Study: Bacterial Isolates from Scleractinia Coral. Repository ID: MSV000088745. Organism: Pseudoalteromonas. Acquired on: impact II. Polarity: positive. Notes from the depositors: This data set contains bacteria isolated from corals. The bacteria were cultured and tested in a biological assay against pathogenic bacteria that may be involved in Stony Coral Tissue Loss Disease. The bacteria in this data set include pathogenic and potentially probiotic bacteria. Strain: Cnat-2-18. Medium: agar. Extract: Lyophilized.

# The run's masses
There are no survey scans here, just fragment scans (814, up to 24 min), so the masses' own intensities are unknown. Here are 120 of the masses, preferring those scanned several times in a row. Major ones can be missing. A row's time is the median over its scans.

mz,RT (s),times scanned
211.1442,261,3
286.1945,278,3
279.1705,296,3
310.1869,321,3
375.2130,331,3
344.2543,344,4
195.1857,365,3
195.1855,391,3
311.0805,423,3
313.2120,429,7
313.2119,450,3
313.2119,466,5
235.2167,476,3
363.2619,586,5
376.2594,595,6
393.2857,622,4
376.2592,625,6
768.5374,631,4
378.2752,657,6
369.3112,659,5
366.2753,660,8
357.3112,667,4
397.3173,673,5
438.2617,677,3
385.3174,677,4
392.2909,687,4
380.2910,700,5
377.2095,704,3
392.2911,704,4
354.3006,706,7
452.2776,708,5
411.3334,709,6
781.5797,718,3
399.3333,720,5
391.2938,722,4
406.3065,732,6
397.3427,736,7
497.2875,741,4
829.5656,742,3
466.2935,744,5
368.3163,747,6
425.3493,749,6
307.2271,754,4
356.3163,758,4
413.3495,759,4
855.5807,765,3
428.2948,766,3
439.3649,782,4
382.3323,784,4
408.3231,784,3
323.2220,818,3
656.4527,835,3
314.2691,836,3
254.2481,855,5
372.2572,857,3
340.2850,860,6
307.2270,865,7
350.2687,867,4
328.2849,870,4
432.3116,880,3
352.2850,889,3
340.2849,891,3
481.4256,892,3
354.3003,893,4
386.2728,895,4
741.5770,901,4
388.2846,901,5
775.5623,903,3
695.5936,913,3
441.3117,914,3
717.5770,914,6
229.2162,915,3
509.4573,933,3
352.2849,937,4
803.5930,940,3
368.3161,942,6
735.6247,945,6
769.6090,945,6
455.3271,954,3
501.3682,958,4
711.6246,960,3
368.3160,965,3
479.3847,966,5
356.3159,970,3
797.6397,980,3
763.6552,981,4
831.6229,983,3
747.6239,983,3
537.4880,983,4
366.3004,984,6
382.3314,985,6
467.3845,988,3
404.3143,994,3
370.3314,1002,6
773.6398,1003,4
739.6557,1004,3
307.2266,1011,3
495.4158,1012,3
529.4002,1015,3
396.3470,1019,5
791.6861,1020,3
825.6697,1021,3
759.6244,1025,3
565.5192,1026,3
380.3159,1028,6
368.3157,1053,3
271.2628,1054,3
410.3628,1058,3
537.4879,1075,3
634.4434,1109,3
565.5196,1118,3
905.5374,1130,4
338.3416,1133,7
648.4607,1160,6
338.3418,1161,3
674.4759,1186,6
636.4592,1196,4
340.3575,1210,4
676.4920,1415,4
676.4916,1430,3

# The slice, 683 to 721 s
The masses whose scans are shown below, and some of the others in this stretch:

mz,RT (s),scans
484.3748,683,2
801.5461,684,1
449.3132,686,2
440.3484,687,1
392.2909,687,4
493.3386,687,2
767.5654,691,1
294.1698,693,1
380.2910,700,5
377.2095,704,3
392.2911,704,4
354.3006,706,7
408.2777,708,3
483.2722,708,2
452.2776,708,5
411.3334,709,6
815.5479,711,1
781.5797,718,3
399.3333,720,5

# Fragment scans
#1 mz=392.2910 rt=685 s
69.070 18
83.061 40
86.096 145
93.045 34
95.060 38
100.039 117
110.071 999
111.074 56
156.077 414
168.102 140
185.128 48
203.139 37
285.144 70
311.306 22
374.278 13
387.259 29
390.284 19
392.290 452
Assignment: Ion formula C22H38N3O3+; adduct and structure open.
Fragment ions:
- m/z 86.096 C5H12N+
- m/z 100.039 C4H6NO2+
- m/z 110.071 C5H8N3+
- m/z 156.077 C6H10N3O2+
- m/z 168.102 C9H14NO2+
- m/z 185.128 C9H17N2O2+

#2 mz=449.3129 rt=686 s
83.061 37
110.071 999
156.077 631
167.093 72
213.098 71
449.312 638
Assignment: Likely formula C24H40N4O4 ([M+H]+, ion C24H41N4O4+).
Fragment ions:
- m/z 110.071 C5H8N3+
- m/z 156.077 C6H10N3O2+
- m/z 167.093 C7H11N4O+
- m/z 213.098 C8H13N4O3+
- m/z 449.312 precursor

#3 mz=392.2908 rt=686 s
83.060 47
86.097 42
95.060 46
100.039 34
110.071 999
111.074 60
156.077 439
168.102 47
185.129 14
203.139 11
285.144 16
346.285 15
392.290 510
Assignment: Ion formula C22H38N3O3+; adduct and structure open. Class: Carboxylic acids and derivatives.
Fragment ions:
- m/z 83.060 C4H7N2+
- m/z 86.097 C5H12N+
- m/z 95.060 C5H7N2+
- m/z 110.071 C5H8N3+
- m/z 156.077 C6H10N3O2+
- m/z 168.102 C9H14NO2+

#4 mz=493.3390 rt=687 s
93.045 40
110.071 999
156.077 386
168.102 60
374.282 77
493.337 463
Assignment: Ion formula C26H45N4O5+; adduct and structure open.
Fragment ions:
- m/z 110.071 C5H8N3+
- m/z 156.077 C6H10N3O2+
- m/z 168.102 C9H14NO2+
- m/z 493.337 precursor

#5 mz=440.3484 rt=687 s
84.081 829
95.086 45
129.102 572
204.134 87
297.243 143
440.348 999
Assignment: Ion formula C24H46N3O4+; adduct and structure open. Class: Carboxylic acids and derivatives.
Fragment ions:
- m/z 84.081 C5H10N+
- m/z 95.086 C7H11+
- m/z 129.102 C6H13N2O+
- m/z 204.134 C8H18N3O3+
- m/z 297.243 C18H33O3+
- m/z 440.348 precursor

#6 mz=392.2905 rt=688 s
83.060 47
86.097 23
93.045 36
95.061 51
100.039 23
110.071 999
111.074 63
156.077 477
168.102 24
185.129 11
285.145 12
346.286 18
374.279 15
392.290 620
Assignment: Ion formula C22H38N3O3+; adduct and structure open.
Fragment ions:
- m/z 83.060 C4H7N2+
- m/z 95.061 C5H7N2+
- m/z 110.071 C5H8N3+
- m/z 156.077 C6H10N3O2+
- m/z 392.290 precursor

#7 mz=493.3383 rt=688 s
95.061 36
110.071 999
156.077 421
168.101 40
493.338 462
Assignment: Ion formula C26H45N4O5+; adduct and structure open.
Fragment ions:
- m/z 110.071 C5H8N3+
- m/z 156.077 C6H10N3O2+
- m/z 168.101 C9H14NO2+
- m/z 493.338 precursor

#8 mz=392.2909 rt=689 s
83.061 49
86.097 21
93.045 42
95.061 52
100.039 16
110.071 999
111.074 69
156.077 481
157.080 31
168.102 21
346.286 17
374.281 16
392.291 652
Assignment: Likely formula C22H37N3O3 ([M+H]+, ion C22H38N3O3+). Class: Carboxylic acids and derivatives.
Fragment ions:
- m/z 83.061 C4H7N2+
- m/z 93.045 C5H5N2+
- m/z 95.061 C5H7N2+
- m/z 110.071 C5H8N3+
- m/z 156.077 C6H10N3O2+
- m/z 392.291 precursor

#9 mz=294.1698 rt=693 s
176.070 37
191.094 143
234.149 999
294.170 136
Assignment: Ion formula probably C16H24NO4+.
Fragment ions:
- m/z 191.094 C11H13NO2+•
- m/z 234.149 C14H20NO2+ (loss of C2H4O2)
- m/z 294.170 precursor

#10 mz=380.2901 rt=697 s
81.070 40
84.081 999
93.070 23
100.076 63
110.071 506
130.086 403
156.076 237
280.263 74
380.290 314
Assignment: Likely formula C21H37N3O3 ([M+H]+, ion C21H38N3O3+). Class: Carboxylic acids and derivatives.
Fragment ions:
- m/z 84.081 C5H10N+
- m/z 100.076 C5H10NO+
- m/z 110.071 C5H8N3+
- m/z 130.086 C6H12NO2+
- m/z 156.076 C6H10N3O2+
- m/z 280.263 C18H34NO+
- m/z 380.290 precursor

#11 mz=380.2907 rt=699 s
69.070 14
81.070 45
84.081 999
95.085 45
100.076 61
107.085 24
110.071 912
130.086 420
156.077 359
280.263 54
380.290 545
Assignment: Likely formula C21H37N3O3 ([M+H]+, ion C21H38N3O3+). Class: Carboxylic acids and derivatives.
Fragment ions:
- m/z 81.070 C6H9+
- m/z 84.081 C5H10N+
- m/z 95.085 C7H11+
- m/z 100.076 C5H10NO+
- m/z 110.071 C5H8N3+
- m/z 130.086 C6H12NO2+
- m/z 156.077 C6H10N3O2+
- m/z 280.263 C18H34NO+
- m/z 380.290 precursor

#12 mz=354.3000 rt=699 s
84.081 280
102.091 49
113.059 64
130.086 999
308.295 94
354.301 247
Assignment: Likely formula C21H39NO3 ([M+H]+, ion C21H40NO3+). Class: Carboxylic acids and derivatives.
Fragment ions:
- m/z 84.081 C5H10N+
- m/z 102.091 C5H12NO+
- m/z 113.059 C6H9O2+
- m/z 130.086 C6H12NO2+
- m/z 308.295 C20H38NO+ (loss of CH2O2)
- m/z 354.301 precursor

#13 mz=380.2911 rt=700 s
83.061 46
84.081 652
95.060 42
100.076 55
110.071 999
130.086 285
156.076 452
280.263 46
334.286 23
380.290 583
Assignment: Likely formula C21H37N3O3 ([M+H]+, ion C21H38N3O3+). Class: Carboxylic acids and derivatives.
Fragment ions:
- m/z 83.061 C4H7N2+
- m/z 84.081 C5H10N+
- m/z 95.060 C5H7N2+
- m/z 100.076 C5H10NO+
- m/z 110.071 C5H8N3+
- m/z 130.086 C6H12NO2+
- m/z 156.076 C6H10N3O2+
- m/z 280.263 C18H34NO+
- m/z 380.290 precursor

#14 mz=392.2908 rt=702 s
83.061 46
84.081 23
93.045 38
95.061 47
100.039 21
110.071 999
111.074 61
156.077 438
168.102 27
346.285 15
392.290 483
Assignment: Likely formula C22H37N3O3 ([M+H]+, ion C22H38N3O3+).
Fragment ions:
- m/z 83.061 C4H7N2+
- m/z 95.061 C5H7N2+
- m/z 110.071 C5H8N3+
- m/z 156.077 C6H10N3O2+
- m/z 392.290 precursor

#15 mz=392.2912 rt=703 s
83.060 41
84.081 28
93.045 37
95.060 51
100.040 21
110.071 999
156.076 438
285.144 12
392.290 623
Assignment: Likely formula C22H37N3O3 ([M+H]+, ion C22H38N3O3+).
Fragment ions:
- m/z 83.060 C4H7N2+
- m/z 95.060 C5H7N2+
- m/z 110.071 C5H8N3+
- m/z 156.076 C6H10N3O2+
- m/z 392.290 precursor

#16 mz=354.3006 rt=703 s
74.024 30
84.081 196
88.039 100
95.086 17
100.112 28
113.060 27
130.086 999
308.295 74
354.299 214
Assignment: Likely formula C21H39NO3 ([M+H]+, ion C21H40NO3+). Class: Carboxylic acids and derivatives.
Fragment ions:
- m/z 84.081 C5H10N+
- m/z 88.039 C3H6NO2+
- m/z 130.086 C6H12NO2+
- m/z 308.295 C20H38NO+ (loss of CH2O2)
- m/z 354.299 precursor

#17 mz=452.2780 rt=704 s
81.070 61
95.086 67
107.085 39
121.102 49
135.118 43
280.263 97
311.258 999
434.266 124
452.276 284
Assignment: [M+H]+ of LPE 16:1, C21H42NO7P (rule-based lipid annotation).
Fragment ions:
- m/z 81.070 C6H9+
- m/z 95.086 C7H11+
- m/z 121.102 C9H13+
- m/z 135.118 C10H15+
- m/z 280.263 C18H34NO+
- m/z 311.258 C19H35O3+
- m/z 434.266 C21H41NO6P+ (loss of H2O)
- m/z 452.276 precursor

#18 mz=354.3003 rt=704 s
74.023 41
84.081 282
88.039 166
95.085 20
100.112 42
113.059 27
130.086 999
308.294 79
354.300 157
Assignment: Likely formula C21H39NO3 ([M+H]+, ion C21H40NO3+). Class: Carboxylic acids and derivatives.
Fragment ions:
- m/z 74.023 C2H4NO2+
- m/z 84.081 C5H10N+
- m/z 88.039 C3H6NO2+
- m/z 100.112 C6H14N+
- m/z 130.086 C6H12NO2+
- m/z 308.294 C20H38NO+ (loss of CH2O2)
- m/z 354.300 precursor

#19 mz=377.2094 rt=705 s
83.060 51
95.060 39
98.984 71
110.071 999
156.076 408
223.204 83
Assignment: By mass alone: 156.076 C6H10N3O2+, 110.071 C5H8N3+, 83.060 C4H7N2+. Commonly read as 110.071 (histidine immonium), though other structures fit. No formula scored well. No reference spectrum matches.

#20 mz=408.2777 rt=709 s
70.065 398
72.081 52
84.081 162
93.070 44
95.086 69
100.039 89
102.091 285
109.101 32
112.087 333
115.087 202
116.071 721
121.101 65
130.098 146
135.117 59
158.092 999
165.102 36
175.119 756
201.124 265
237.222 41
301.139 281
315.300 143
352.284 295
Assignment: By mass alone: 135.117 C10H15+, 121.101 C9H13+, 116.071 C5H10NO2+, 115.087 C5H11N2O+, 100.039 C4H6NO2+, 95.086 C7H11+, 84.081 C5H10N+, 72.081 C4H10N+, 70.065 C4H8N+. Commonly read as 84.081 (lysine or pipecolate immonium), 70.065 (proline immonium), though other structures fit. No formula scored well. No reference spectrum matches.

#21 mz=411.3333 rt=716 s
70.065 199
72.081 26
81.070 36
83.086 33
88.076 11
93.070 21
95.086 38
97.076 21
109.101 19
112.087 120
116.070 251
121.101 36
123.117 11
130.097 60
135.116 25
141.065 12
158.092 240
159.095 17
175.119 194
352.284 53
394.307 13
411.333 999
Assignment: Tentatively the lipid FA 16:1 amide of arginine (C22H42N4O3, [M+H]+). This scan alone may not settle the call.
Fragment ions:
- m/z 70.065 C4H8N+
- m/z 72.081 C4H10N+
- m/z 81.070 C6H9+
- m/z 83.086 C6H11+
- m/z 88.076 C4H10NO+
- m/z 93.070 C7H9+
- m/z 95.086 C7H11+
- m/z 97.076 C5H9N2+
- m/z 109.101 C8H13+
- m/z 112.087 C5H10N3+
- m/z 116.070 C5H10NO2+
- m/z 121.101 C9H13+
- m/z 123.117 C9H15+
- m/z 130.097 C5H12N3O+
- m/z 135.116 C10H15+
- m/z 141.065 C6H9N2O2+
- m/z 158.092 C6H12N3O2+
- m/z 175.119 C6H15N4O2+
- m/z 352.284 C21H38NO3+ (loss of CH5N3)
- m/z 394.307 C22H40N3O3+ (loss of NH3)
- m/z 411.333 precursor

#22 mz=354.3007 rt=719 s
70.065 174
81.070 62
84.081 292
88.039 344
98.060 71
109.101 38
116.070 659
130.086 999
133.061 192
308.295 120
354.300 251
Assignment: Likely formula C21H39NO3 ([M+H]+, ion C21H40NO3+). Class: Carboxylic acids and derivatives.
Fragment ions:
- m/z 70.065 C4H8N+
- m/z 81.070 C6H9+
- m/z 84.081 C5H10N+
- m/z 88.039 C3H6NO2+
- m/z 98.060 C5H8NO+
- m/z 116.070 C5H10NO2+
- m/z 130.086 C6H12NO2+
- m/z 308.295 C20H38NO+ (loss of CH2O2)
- m/z 354.300 precursor

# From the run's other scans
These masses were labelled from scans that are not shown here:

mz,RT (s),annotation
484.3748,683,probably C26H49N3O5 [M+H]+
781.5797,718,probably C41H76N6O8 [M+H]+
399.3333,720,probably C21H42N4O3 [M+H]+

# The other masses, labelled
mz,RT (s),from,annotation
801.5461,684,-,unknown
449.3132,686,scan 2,probably C24H40N4O4 [M+H]+
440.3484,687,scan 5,C24H46N3O4+
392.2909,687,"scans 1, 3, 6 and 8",probably C22H37N3O3 [M+H]+
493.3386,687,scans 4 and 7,C26H45N4O5+
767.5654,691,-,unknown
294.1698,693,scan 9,tentatively C16H24NO4+
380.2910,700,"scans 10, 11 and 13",probably C21H37N3O3 [M+H]+
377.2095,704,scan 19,unknown
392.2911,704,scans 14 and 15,probably C22H37N3O3 [M+H]+
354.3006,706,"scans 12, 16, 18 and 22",probably C21H39NO3 [M+H]+
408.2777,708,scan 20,unknown
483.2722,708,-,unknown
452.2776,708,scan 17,"LPE 16:1, C21H42NO7P [M+H]+"
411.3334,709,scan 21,"tentatively FA 16:1 amide of arginine, C22H42N4O3 [M+H]+"
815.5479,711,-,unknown